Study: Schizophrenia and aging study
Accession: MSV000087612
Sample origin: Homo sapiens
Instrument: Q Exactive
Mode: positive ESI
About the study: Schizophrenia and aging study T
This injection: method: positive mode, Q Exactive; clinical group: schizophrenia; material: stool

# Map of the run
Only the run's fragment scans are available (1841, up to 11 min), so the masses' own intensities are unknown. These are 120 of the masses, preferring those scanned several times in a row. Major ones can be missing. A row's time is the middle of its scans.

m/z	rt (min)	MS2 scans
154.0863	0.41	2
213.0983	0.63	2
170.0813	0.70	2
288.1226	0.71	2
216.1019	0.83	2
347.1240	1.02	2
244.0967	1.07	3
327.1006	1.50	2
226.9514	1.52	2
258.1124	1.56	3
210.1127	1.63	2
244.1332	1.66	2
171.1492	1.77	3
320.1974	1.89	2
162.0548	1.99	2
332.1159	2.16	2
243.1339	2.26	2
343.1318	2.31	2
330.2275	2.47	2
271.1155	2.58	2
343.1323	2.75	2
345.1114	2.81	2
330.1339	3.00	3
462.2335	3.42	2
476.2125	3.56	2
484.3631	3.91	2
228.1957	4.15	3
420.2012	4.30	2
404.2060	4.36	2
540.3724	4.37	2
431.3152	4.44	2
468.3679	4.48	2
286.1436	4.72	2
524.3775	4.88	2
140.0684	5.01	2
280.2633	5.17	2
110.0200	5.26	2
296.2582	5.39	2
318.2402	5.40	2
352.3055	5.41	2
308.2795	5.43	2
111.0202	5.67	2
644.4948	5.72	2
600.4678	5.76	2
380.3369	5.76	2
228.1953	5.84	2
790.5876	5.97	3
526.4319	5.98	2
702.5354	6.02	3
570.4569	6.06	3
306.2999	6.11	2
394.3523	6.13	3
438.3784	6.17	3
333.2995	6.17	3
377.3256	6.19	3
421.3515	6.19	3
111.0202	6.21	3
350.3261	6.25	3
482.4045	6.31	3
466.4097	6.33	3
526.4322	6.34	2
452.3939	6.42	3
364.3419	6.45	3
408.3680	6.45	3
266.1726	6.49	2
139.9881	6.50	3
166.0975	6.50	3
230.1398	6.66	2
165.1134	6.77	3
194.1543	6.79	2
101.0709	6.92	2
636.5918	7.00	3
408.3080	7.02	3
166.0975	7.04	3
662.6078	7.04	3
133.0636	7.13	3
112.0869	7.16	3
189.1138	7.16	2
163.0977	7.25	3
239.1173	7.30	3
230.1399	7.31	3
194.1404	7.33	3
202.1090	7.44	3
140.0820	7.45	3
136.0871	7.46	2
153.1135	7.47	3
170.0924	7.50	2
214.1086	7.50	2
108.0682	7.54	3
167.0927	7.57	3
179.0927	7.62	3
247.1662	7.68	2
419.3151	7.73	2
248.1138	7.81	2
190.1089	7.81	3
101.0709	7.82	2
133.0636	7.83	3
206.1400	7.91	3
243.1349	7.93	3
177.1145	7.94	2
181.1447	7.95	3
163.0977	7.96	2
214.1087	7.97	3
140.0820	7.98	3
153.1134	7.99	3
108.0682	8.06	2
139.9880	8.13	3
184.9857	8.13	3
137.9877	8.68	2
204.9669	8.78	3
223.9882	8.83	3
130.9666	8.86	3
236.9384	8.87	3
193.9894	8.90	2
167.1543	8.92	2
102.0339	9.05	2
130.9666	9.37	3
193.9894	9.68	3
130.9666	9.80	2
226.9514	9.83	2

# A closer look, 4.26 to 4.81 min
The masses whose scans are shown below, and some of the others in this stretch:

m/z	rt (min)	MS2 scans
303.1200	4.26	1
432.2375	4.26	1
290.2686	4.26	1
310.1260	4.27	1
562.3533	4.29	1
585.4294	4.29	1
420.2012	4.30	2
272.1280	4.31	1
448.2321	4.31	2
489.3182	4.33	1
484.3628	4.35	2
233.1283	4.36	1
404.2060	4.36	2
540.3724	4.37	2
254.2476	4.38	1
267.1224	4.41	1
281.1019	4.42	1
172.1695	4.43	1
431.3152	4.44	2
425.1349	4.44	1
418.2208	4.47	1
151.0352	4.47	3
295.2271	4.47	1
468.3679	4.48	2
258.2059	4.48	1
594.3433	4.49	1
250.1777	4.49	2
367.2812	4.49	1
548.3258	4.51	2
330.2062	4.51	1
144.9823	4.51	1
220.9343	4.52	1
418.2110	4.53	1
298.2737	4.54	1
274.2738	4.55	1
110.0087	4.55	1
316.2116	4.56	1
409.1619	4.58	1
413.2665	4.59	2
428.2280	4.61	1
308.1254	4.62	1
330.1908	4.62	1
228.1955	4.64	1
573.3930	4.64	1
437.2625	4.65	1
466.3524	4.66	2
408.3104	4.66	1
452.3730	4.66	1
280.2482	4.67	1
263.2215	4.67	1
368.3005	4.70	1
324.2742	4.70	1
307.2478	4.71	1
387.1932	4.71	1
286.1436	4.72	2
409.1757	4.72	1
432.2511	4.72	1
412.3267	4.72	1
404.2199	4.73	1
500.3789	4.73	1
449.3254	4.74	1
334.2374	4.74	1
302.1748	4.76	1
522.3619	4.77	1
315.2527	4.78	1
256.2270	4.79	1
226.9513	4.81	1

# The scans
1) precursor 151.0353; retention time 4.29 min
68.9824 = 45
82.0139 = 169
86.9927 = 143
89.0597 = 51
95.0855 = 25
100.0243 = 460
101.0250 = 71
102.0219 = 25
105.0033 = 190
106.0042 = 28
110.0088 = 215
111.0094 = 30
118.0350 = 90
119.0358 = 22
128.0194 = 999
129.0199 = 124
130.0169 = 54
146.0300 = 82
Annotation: Likely magnesium adduct ion: MgC5H7N2O2+. Confidence 0.79.

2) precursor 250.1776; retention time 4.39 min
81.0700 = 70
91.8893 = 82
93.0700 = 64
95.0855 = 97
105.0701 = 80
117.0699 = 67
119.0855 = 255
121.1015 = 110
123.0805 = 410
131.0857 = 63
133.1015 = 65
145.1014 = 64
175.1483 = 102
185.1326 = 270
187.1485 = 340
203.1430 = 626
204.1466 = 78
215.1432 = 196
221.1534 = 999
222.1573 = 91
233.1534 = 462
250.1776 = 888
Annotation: Ion formula C13H25NNaO2+; adduct and structure open. This ion alone may not settle the call.

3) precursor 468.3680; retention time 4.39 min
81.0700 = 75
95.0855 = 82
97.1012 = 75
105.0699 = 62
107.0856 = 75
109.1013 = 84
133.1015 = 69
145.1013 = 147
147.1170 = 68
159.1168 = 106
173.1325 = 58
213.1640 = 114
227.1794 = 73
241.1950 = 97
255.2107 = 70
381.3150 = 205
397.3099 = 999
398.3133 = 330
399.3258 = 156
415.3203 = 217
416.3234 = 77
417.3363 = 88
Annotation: [M+NH4]+ of C27H46O5; probably trihydroxycholestanoic acid, CC(CCCC(C)C1CCC2C3C(O)CC4CC(O)CCC4(C)C3CC(O)C12C)C(=O)O or a near isomer. Confidence 0.77. Class: Steroids and steroid derivatives.
Peak assignments: 81.0700 C6H9+ | 95.0855 C7H11+ | 97.1012 C7H13+ | 105.0699 C8H9+ | 107.0856 C8H11+ | 109.1013 C8H13+ | 133.1015 C10H13+ | 145.1013 C11H13+ | 147.1170 C11H15+ | 159.1168 C12H15+ | 173.1325 C13H17+ | 213.1640 C16H21+ | 227.1794 C17H23+ | 241.1950 C18H25+ | 255.2107 C19H27+ | 397.3099 C27H41O2+ | 415.3203 C27H43O3+ (2 H2O + NH3 lost)

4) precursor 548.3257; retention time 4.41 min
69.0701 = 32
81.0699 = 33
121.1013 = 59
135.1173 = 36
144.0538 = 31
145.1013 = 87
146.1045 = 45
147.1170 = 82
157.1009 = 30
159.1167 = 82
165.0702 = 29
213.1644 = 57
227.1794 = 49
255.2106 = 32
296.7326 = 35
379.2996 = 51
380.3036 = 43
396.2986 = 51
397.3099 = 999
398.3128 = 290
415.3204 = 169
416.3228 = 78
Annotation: Likely formula C27H46O8S ([M+NH4]+, ion C27H50NO8S+).

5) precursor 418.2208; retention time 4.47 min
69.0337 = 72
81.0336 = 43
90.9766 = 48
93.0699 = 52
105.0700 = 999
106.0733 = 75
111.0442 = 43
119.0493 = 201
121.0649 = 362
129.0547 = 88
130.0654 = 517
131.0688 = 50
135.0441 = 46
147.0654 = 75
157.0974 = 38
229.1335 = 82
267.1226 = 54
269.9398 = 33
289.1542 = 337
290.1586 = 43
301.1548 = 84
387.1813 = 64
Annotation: Ion formula probably C23H32NO6+. This scan alone may not settle the call. Confidence 0.68.
Peak assignments: 69.0337 C4H5O+ | 81.0336 C5H5O+ | 93.0699 C7H9+ | 105.0700 C8H9+ | 111.0442 C6H7O2+ | 119.0493 C8H7O+ | 121.0649 C8H9O+ | 129.0547 C6H9O3+ | 135.0441 C8H7O2+ | 147.0654 C6H11O4+ | 267.1226 C14H19O5+ | 387.1813 C22H27O6+ (CH5N lost)

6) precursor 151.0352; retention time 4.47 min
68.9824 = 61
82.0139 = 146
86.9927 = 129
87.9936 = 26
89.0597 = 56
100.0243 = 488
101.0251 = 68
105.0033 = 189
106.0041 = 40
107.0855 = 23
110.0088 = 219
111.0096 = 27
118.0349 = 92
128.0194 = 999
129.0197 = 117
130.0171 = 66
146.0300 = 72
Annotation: Likely magnesium adduct ion: MgC5H7N2O2+. Confidence 0.79.

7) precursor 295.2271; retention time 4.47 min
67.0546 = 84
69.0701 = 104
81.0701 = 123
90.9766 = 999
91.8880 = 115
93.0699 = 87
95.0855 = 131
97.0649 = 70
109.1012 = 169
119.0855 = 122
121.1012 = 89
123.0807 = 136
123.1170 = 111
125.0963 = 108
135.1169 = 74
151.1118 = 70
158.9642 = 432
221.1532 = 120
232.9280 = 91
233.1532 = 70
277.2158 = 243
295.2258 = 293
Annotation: Likely formula C18H30O3 ([M+H]+, ion C18H31O3+).

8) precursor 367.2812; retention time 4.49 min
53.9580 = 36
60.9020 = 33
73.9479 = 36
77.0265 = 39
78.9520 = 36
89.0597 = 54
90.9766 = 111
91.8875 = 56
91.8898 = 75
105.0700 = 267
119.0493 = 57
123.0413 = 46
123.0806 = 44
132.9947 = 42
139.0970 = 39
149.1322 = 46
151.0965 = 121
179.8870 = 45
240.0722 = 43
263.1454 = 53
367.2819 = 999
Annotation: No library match. Formula: undetermined. Fragments with one fitting formula: 151.0965 C6H15O4+, 149.1322 C11H17+, 123.0806 C8H11O+, 105.0700 C8H9+, 89.0597 C4H9O2+. Often a marker: 89.0597 (polyethylene glycol unit); isomers are possible.

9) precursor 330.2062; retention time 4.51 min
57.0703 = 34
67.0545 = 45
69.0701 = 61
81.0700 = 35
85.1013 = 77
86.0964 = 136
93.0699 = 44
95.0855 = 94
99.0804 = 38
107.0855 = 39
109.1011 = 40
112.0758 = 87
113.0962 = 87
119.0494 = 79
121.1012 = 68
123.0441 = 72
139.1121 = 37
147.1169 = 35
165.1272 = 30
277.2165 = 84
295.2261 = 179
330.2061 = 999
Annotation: Likely formula C20H27NO3 ([M+H]+, ion C20H28NO3+). Confidence 0.87.
Possible structures for C20H27NO3 [M+H]+ (probability): 0.22 O=C(C=CCCCCC=Cc1ccc(O)c(O)c1)N1CCCCC1 (in silico) | 0.78 not listed
Peak assignments: 57.0703 C4H9+ | 67.0545 C5H7+ | 69.0701 C5H9+ | 81.0700 C6H9+ | 85.1013 C6H13+ | 86.0964 C5H12N+ | 93.0699 C7H9+ | 95.0855 C7H11+ | 99.0804 C6H11O+ | 107.0855 C8H11+ | 109.1011 C8H13+ | 112.0758 C6H10NO+ | 113.0962 C7H13O+ | 119.0494 C8H7O+ | 121.1012 C9H13+ | 123.0441 C7H7O2+ | 139.1121 C9H15O+ | 147.1169 C11H15+ | 165.1272 C11H17O+ | 330.2061 C20H28NO3+ precursor

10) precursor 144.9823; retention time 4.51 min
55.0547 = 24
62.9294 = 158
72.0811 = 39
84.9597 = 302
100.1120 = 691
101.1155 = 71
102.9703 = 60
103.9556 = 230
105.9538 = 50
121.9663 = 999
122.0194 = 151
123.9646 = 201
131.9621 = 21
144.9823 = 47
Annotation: Reads as inorganic or metal-containing ion. Confidence 0.80.

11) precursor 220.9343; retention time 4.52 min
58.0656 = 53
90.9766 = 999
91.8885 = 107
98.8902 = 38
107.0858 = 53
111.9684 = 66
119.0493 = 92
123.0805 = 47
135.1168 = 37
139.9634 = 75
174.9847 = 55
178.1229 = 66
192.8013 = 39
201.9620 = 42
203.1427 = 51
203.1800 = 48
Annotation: Reads as inorganic or metal-containing ion. Confidence 0.80.

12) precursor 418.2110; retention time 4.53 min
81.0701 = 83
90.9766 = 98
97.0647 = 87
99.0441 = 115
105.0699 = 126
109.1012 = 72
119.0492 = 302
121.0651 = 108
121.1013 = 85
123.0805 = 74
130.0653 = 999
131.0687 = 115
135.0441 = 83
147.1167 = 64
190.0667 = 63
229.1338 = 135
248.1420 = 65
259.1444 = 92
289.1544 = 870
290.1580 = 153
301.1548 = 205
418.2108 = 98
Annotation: Likely formula C25H27N3O3 ([M+H]+, ion C25H28N3O3+). This scan alone may not settle the call. Confidence 0.74.
Peak assignments: 81.0701 C6H9+ | 97.0647 C6H9O+ | 99.0441 C5H7O2+ | 105.0699 C8H9+ | 109.1012 C8H13+ | 119.0492 C8H7O+ | 121.0651 C8H9O+ | 121.1013 C9H13+ | 123.0805 C8H11O+ | 130.0653 C9H8N+ | 135.0441 C8H7O2+ | 147.1167 C11H15+ | 229.1338 C14H17N2O+ | 259.1444 C15H19N2O2+ | 289.1544 C16H21N2O3+ | 301.1548 C17H21N2O3+ | 418.2108 C25H28N3O3+ precursor

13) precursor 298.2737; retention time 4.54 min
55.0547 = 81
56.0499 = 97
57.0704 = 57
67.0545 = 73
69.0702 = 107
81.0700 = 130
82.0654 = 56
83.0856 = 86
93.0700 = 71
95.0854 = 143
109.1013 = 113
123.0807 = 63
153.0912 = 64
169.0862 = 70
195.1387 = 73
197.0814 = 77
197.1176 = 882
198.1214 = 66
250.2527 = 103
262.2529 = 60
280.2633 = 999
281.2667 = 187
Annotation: Likely formula C18H35NO2 ([M+H]+, ion C18H36NO2+). Confidence 0.89.
Peak assignments: 55.0547 C4H7+ | 56.0499 C3H6N+ | 57.0704 C4H9+ | 67.0545 C5H7+ | 69.0702 C5H9+ | 81.0700 C6H9+ | 82.0654 C5H8N+ | 83.0856 C6H11+ | 93.0700 C7H9+ | 95.0854 C7H11+ | 109.1013 C8H13+ | 123.0807 C8H11O+ | 153.0912 C9H13O2+ | 250.2527 C17H32N+ (CH4O2 lost) | 262.2529 C18H32N+ (2 H2O lost) | 280.2633 C18H34NO+ (H2O lost)

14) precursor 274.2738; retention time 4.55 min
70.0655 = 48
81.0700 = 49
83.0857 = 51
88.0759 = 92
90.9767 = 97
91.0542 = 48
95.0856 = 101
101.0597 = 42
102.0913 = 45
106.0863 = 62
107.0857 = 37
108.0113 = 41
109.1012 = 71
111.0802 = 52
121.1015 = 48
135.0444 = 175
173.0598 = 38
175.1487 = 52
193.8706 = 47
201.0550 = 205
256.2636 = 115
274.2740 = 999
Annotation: Ion formula probably C16H36NO2+.

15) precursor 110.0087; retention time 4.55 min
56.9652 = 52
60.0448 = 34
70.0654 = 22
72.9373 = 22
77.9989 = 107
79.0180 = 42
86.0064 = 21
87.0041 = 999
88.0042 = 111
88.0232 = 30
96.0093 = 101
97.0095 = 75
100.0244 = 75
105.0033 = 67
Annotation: Likely magnesium adduct ion: MgC3H4NO2+. Confidence 0.94.

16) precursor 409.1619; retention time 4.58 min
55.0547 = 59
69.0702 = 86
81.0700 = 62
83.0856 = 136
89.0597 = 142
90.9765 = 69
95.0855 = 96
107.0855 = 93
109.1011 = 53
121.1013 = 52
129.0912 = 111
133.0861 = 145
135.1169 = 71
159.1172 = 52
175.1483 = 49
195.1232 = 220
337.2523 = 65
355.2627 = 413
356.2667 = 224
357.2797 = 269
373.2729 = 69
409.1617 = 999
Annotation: Ion formula probably C22H26NaO6+. This scan alone may not settle the call. Confidence 0.79.
Peak assignments: 55.0547 C4H7+ | 69.0702 C5H9+ | 81.0700 C6H9+ | 83.0856 C6H11+ | 95.0855 C7H11+ | 107.0855 C8H11+ | 109.1011 C8H13+ | 121.1013 C9H13+ | 129.0912 C7H13O2+ | 135.1169 C10H15+ | 159.1172 C12H15+ | 175.1483 C13H19+ | 195.1232 C8H19O5+ | 409.1617 C22H26NaO6+ precursor

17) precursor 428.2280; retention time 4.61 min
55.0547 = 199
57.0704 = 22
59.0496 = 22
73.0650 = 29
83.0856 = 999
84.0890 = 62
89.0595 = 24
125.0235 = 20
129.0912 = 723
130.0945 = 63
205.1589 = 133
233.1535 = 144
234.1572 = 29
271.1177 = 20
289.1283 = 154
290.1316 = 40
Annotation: Likely formula C21H30O8 ([M+NH4]+, ion C21H34NO8+). Confidence 0.77.
Peak assignments: 55.0547 C4H7+ | 83.0856 C6H11+ | 129.0912 C7H13O2+ | 205.1589 C14H21O+ | 233.1535 C15H21O2+ | 289.1283 C13H21O7+

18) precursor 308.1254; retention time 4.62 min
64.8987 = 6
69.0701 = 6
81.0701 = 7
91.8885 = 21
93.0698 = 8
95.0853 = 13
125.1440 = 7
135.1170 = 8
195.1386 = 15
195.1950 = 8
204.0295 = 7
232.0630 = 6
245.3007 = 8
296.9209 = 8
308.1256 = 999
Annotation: Ion formula C17H19NNaO3+; adduct and structure open. This ion alone may not settle the call.

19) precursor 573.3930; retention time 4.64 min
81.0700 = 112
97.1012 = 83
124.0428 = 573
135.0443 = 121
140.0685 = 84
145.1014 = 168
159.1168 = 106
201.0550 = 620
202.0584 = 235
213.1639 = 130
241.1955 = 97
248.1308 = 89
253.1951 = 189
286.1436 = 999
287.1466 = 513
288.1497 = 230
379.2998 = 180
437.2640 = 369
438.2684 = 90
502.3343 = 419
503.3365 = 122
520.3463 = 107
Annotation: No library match. Tentative formulas, best first: C30H57N2O6S+, score 0.10. Fragments with one fitting formula: 159.1168 C12H15+, 145.1014 C11H13+, 97.1012 C7H13+, 81.0700 C6H9+.

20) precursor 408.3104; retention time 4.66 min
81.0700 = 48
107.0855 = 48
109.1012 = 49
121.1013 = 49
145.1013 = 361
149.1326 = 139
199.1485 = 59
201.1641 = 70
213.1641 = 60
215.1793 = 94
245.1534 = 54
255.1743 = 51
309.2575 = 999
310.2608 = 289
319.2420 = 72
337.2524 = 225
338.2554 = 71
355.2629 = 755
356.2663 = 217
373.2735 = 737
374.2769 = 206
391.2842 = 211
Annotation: C24H38O4, [M+NH4]+: 12-Ketolithocholic acid or an isomer (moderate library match). CC(CCC(=O)O)C1CCC2C3CCC4CC(O)CCC4(C)C3CC(=O)C12C.
Peak assignments: 81.0700 C6H9+ | 107.0855 C8H11+ | 109.1012 C8H13+ | 121.1013 C9H13+ | 145.1013 C11H13+ | 149.1326 C11H17+ | 199.1485 C15H19+ | 201.1641 C15H21+ | 213.1641 C16H21+ | 215.1793 C16H23+ | 309.2575 C23H33+ | 337.2524 C24H33O+ | 355.2629 C24H35O2+ (2 H2O + NH3 lost) | 373.2735 C24H37O3+ (H2O + NH3 lost) | 391.2842 C24H39O4+ (NH3 lost)

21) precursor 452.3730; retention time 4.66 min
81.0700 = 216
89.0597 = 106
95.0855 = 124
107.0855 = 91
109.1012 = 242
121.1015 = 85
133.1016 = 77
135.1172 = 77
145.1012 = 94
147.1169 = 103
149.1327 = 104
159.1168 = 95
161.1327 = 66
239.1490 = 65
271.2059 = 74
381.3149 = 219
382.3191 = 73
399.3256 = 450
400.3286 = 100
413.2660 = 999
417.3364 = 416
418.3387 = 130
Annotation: Ion formula probably C27H50NO4+. Confidence 0.61.
Peak assignments: 81.0700 C6H9+ | 95.0855 C7H11+ | 107.0855 C8H11+ | 109.1012 C8H13+ | 121.1015 C9H13+ | 133.1016 C10H13+ | 135.1172 C10H15+ | 145.1012 C11H13+ | 147.1169 C11H15+ | 149.1327 C11H17+ | 159.1168 C12H15+ | 161.1327 C12H17+ | 381.3149 C27H41O+ | 399.3256 C27H43O2+ (2 H2O + NH3 lost) | 417.3364 C27H45O3+ (H2O + NH3 lost)

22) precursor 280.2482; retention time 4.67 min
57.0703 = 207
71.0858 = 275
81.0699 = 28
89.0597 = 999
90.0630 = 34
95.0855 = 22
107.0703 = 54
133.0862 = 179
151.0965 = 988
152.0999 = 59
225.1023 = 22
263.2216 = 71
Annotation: [M+NH4]+ of C14H30O4; best candidate, uncertain: 2-[2-(2-octoxyethoxy)ethoxy]ethanol, CCCCCCCCOCCOCCOCCO. Confidence 0.58.
Possible structures for C14H30O4 [M+NH4]+ (probability): 0.58 2-[2-(2-octoxyethoxy)ethoxy]ethanol, CCCCCCCCOCCOCCOCCO | 0.03 2-[2-[2-(2-ethylhexoxy)ethoxy]ethoxy]ethanol, CCCCC(CC)COCCOCCOCCO | 0.39 not listed
Peak assignments: 57.0703 C4H9+ | 71.0858 C5H11+ | 107.0703 C4H11O3+ | 151.0965 C6H15O4+ | 263.2216 C14H31O4+ (NH3 lost)

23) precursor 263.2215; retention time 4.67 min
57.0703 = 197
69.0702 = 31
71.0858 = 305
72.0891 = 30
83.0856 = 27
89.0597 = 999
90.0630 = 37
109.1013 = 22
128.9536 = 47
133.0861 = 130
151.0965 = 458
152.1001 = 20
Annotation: Comes out with scan 22, and the two masses fit one molecule, C14H30O4, as [M+NH4]+ there and [M+H]+ here. [M+H]+ of C14H30O4; best candidate, uncertain: 2-[2-(2-octoxyethoxy)ethoxy]ethanol, CCCCCCCCOCCOCCOCCO. Confidence 0.70.
Possible structures for C14H30O4 [M+H]+ (probability): 0.70 2-[2-(2-octoxyethoxy)ethoxy]ethanol, CCCCCCCCOCCOCCOCCO | 0.04 2-[2-[2-(2-ethylhexoxy)ethoxy]ethoxy]ethanol, CCCCC(CC)COCCOCCOCCO | 0.26 not listed
Peak assignments: 57.0703 C4H9+ | 71.0858 C5H11+ | 151.0965 C6H15O4+

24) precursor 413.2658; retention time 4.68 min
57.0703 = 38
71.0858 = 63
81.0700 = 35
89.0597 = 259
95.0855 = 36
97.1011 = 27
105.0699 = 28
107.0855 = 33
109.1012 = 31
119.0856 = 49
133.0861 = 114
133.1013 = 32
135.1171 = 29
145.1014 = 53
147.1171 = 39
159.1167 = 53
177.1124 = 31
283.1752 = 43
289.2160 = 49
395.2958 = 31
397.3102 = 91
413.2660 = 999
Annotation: Comes out with scan 20, and the two masses fit one molecule, C24H38O4, as [M+NH4]+ there and [M+Na]+ here. That would make the ion C24H38NaO4+.
Possible structures for C24H38O4 [M+Na]+ (probability): 0.20 Apocholic acid, CC(CCC(=O)O)C1CCC2=C3CCC4CC(O)CCC4(C)C3CC(O)C21C | 0.80 not listed
Peak assignments: 57.0703 C4H9+ | 71.0858 C5H11+ | 81.0700 C6H9+ | 95.0855 C7H11+ | 97.1011 C7H13+ | 105.0699 C8H9+ | 107.0855 C8H11+ | 109.1012 C8H13+ | 119.0856 C9H11+ | 133.1013 C10H13+ | 135.1171 C10H15+ | 145.1014 C11H13+ | 147.1171 C11H15+ | 159.1167 C12H15+ | 289.2160 C19H29O2+ | 413.2660 C24H38NaO4+ precursor

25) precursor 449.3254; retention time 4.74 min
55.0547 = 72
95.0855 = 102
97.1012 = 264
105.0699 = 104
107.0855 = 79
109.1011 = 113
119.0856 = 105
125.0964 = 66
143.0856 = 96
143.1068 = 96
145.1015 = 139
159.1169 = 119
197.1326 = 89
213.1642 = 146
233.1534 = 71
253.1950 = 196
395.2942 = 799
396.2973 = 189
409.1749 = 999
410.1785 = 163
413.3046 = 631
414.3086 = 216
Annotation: Ion formula C27H45O5+; adduct and structure open. Confidence 0.99. Class: Steroids and steroid derivatives.
Peak assignments: 55.0547 C4H7+ | 95.0855 C7H11+ | 97.1012 C7H13+ | 105.0699 C8H9+ | 107.0855 C8H11+ | 109.1011 C8H13+ | 119.0856 C9H11+ | 125.0964 C8H13O+ | 143.0856 C11H11+ | 143.1068 C8H15O2+ | 145.1015 C11H13+ | 159.1169 C12H15+ | 197.1326 C15H17+ | 213.1642 C16H21+ | 233.1534 C15H21O2+ | 395.2942 C27H39O2+ (3 H2O lost) | 413.3046 C27H41O3+ (2 H2O lost)

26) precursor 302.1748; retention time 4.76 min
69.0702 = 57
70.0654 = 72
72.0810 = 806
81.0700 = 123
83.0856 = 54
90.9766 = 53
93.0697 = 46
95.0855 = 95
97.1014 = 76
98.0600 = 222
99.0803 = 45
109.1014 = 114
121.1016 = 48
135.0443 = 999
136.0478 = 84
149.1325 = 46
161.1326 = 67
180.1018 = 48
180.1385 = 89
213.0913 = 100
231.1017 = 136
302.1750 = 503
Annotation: [M+H]+ of C18H23NO3; best candidate, uncertain: Piperamide-C7:1, O=C(CCCCC=Cc1ccc2c(c1)OCO2)N1CCCC1. Confidence 0.60. Class: Benzodioxoles.
Possible structures for C18H23NO3 [M+H]+ (probability): 0.60 Piperamide-C7:1, O=C(CCCCC=Cc1ccc2c(c1)OCO2)N1CCCC1 | 0.40 not listed
Peak assignments: 69.0702 C5H9+ | 70.0654 C4H8N+ | 72.0810 C4H10N+ | 81.0700 C6H9+ | 83.0856 C6H11+ | 93.0697 C7H9+ | 95.0855 C7H11+ | 97.1014 C7H13+ | 98.0600 C5H8NO+ | 99.0803 C6H11O+ | 109.1014 C8H13+ | 121.1016 C9H13+ | 135.0443 C8H7O2+ | 149.1325 C11H17+ | 161.1326 C12H17+ | 180.1018 C10H14NO2+ | 180.1385 C11H18NO+ | 213.0913 C14H13O2+ (C4H11NO lost) | 231.1017 C14H15O3+ (C4H9N lost) | 302.1750 C18H24NO3+ precursor

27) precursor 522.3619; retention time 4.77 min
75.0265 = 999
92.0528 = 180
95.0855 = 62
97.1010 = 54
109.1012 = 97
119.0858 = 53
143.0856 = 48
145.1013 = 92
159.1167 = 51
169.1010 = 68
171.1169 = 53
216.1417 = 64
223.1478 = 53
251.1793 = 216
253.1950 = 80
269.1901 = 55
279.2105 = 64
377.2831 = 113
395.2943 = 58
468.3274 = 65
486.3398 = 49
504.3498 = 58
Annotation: Ion formula C24H53NNaO9+; adduct and structure open. This ion alone may not settle the call. Much of the strong signal is not assigned to this ion.

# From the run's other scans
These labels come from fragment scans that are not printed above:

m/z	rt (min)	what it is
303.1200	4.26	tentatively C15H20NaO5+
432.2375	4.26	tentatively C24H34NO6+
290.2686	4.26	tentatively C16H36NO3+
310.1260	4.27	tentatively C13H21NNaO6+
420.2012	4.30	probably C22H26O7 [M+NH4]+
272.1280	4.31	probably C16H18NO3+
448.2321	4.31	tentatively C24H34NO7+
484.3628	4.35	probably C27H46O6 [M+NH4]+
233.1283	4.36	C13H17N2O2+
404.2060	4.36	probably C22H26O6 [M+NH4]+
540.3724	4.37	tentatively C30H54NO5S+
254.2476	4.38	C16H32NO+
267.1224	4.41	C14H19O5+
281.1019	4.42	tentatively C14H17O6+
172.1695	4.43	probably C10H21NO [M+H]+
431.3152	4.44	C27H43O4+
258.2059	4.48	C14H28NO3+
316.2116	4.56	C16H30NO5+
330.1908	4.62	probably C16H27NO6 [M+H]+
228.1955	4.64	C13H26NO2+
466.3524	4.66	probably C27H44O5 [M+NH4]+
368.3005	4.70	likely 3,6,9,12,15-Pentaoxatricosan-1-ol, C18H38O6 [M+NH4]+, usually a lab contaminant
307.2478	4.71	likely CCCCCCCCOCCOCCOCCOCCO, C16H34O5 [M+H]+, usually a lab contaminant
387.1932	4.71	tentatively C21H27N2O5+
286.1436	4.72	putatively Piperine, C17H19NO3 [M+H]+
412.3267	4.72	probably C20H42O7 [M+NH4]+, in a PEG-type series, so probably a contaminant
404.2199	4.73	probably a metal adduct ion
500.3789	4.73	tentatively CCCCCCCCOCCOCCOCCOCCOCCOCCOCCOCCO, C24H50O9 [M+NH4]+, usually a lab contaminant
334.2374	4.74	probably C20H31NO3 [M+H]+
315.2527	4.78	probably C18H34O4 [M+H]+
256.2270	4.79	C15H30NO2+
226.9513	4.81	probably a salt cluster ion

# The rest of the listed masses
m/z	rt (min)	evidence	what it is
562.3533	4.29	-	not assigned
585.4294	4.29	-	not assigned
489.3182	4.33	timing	probably [M+Na]+ of the molecule that gives 484.3628 (C27H46O6)
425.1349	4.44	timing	probably [M+K]+ of the molecule that gives 404.2060 (C22H26O6)
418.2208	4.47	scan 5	tentatively C23H32NO6+
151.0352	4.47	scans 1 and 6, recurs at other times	probably a magnesium adduct ion (perhaps background, or a peak's tail)
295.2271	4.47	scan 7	probably C18H30O3 [M+H]+
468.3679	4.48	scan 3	likely trihydroxycholestanoic acid or an isomer, C27H46O5 [M+NH4]+
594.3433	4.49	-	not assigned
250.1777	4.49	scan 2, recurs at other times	probably C13H25NNaO2+ (perhaps background, or a peak's tail)
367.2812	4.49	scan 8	not assigned
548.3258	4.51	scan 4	probably C27H46O8S [M+NH4]+
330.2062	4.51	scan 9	probably C20H27NO3 [M+H]+
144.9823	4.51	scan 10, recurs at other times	probably an inorganic or metal-containing ion (perhaps background, or a peak's tail)
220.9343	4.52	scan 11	probably an inorganic or metal-containing ion
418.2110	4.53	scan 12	probably C25H27N3O3 [M+H]+
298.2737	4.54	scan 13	probably C18H35NO2 [M+H]+
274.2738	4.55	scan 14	tentatively C16H36NO2+
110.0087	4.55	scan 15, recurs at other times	probably a magnesium adduct ion (perhaps background, or a peak's tail)
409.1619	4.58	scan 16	tentatively C22H26NaO6+
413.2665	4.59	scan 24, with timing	probably [M+Na]+ of the molecule that gives 408.3104 (tentatively 12-Ketolithocholic acid or an isomer)
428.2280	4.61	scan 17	probably C21H30O8 [M+NH4]+
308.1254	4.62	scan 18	probably C17H19NNaO3+
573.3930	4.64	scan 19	not assigned
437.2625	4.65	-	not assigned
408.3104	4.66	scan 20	tentatively 12-Ketolithocholic acid or an isomer, C24H38O4 [M+NH4]+
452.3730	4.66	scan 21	tentatively C27H50NO4+
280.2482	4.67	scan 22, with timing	probably [M+NH4]+ of the molecule that gives 263.2215 (tentatively 2-[2-(2-octoxyethoxy)ethoxy]ethanol), usually a lab contaminant
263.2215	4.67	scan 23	tentatively 2-[2-(2-octoxyethoxy)ethoxy]ethanol, C14H30O4 [M+H]+, usually a lab contaminant
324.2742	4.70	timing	probably [M+NH4]+ of the molecule that gives 307.2478 (likely CCCCCCCCOCCOCCOCCOCCO), usually a lab contaminant
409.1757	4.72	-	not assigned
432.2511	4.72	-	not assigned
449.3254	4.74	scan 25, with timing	probably [M+H]+ of the molecule that gives 466.3524 (C27H44O5)
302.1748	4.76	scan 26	tentatively Piperamide-C7:1, C18H23NO3 [M+H]+
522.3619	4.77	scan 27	probably C24H53NNaO9+ (the spectrum may be mixed)

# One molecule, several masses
- At 4.35 min, 2 masses probably come from one molecule, C27H46O6: 484.3628 [M+NH4]+ and 489.3182 [M+Na]+.
- At 4.36 min, 2 masses probably come from one molecule, C22H26O6: 404.2060 [M+NH4]+ and 425.1349 [M+K]+.
- At 4.66 min, 2 masses probably come from one molecule, C27H44O5: 466.3524 [M+NH4]+ and 449.3254 [M+H]+.
- At 4.66 min, 2 masses probably come from one molecule, tentatively 12-Ketolithocholic acid or an isomer (C24H38O4): 408.3104 [M+NH4]+ and 413.2665 [M+Na]+.
- At 4.67 min, 2 masses probably come from one molecule, tentatively 2-[2-(2-octoxyethoxy)ethoxy]ethanol (C14H30O4), usually a lab contaminant: 263.2215 [M+H]+ and 280.2482 [M+NH4]+.
- At 4.71 min, 2 masses probably come from one molecule, likely CCCCCCCCOCCOCCOCCOCCO (C16H34O5), usually a lab contaminant: 307.2478 [M+H]+ and 324.2742 [M+NH4]+.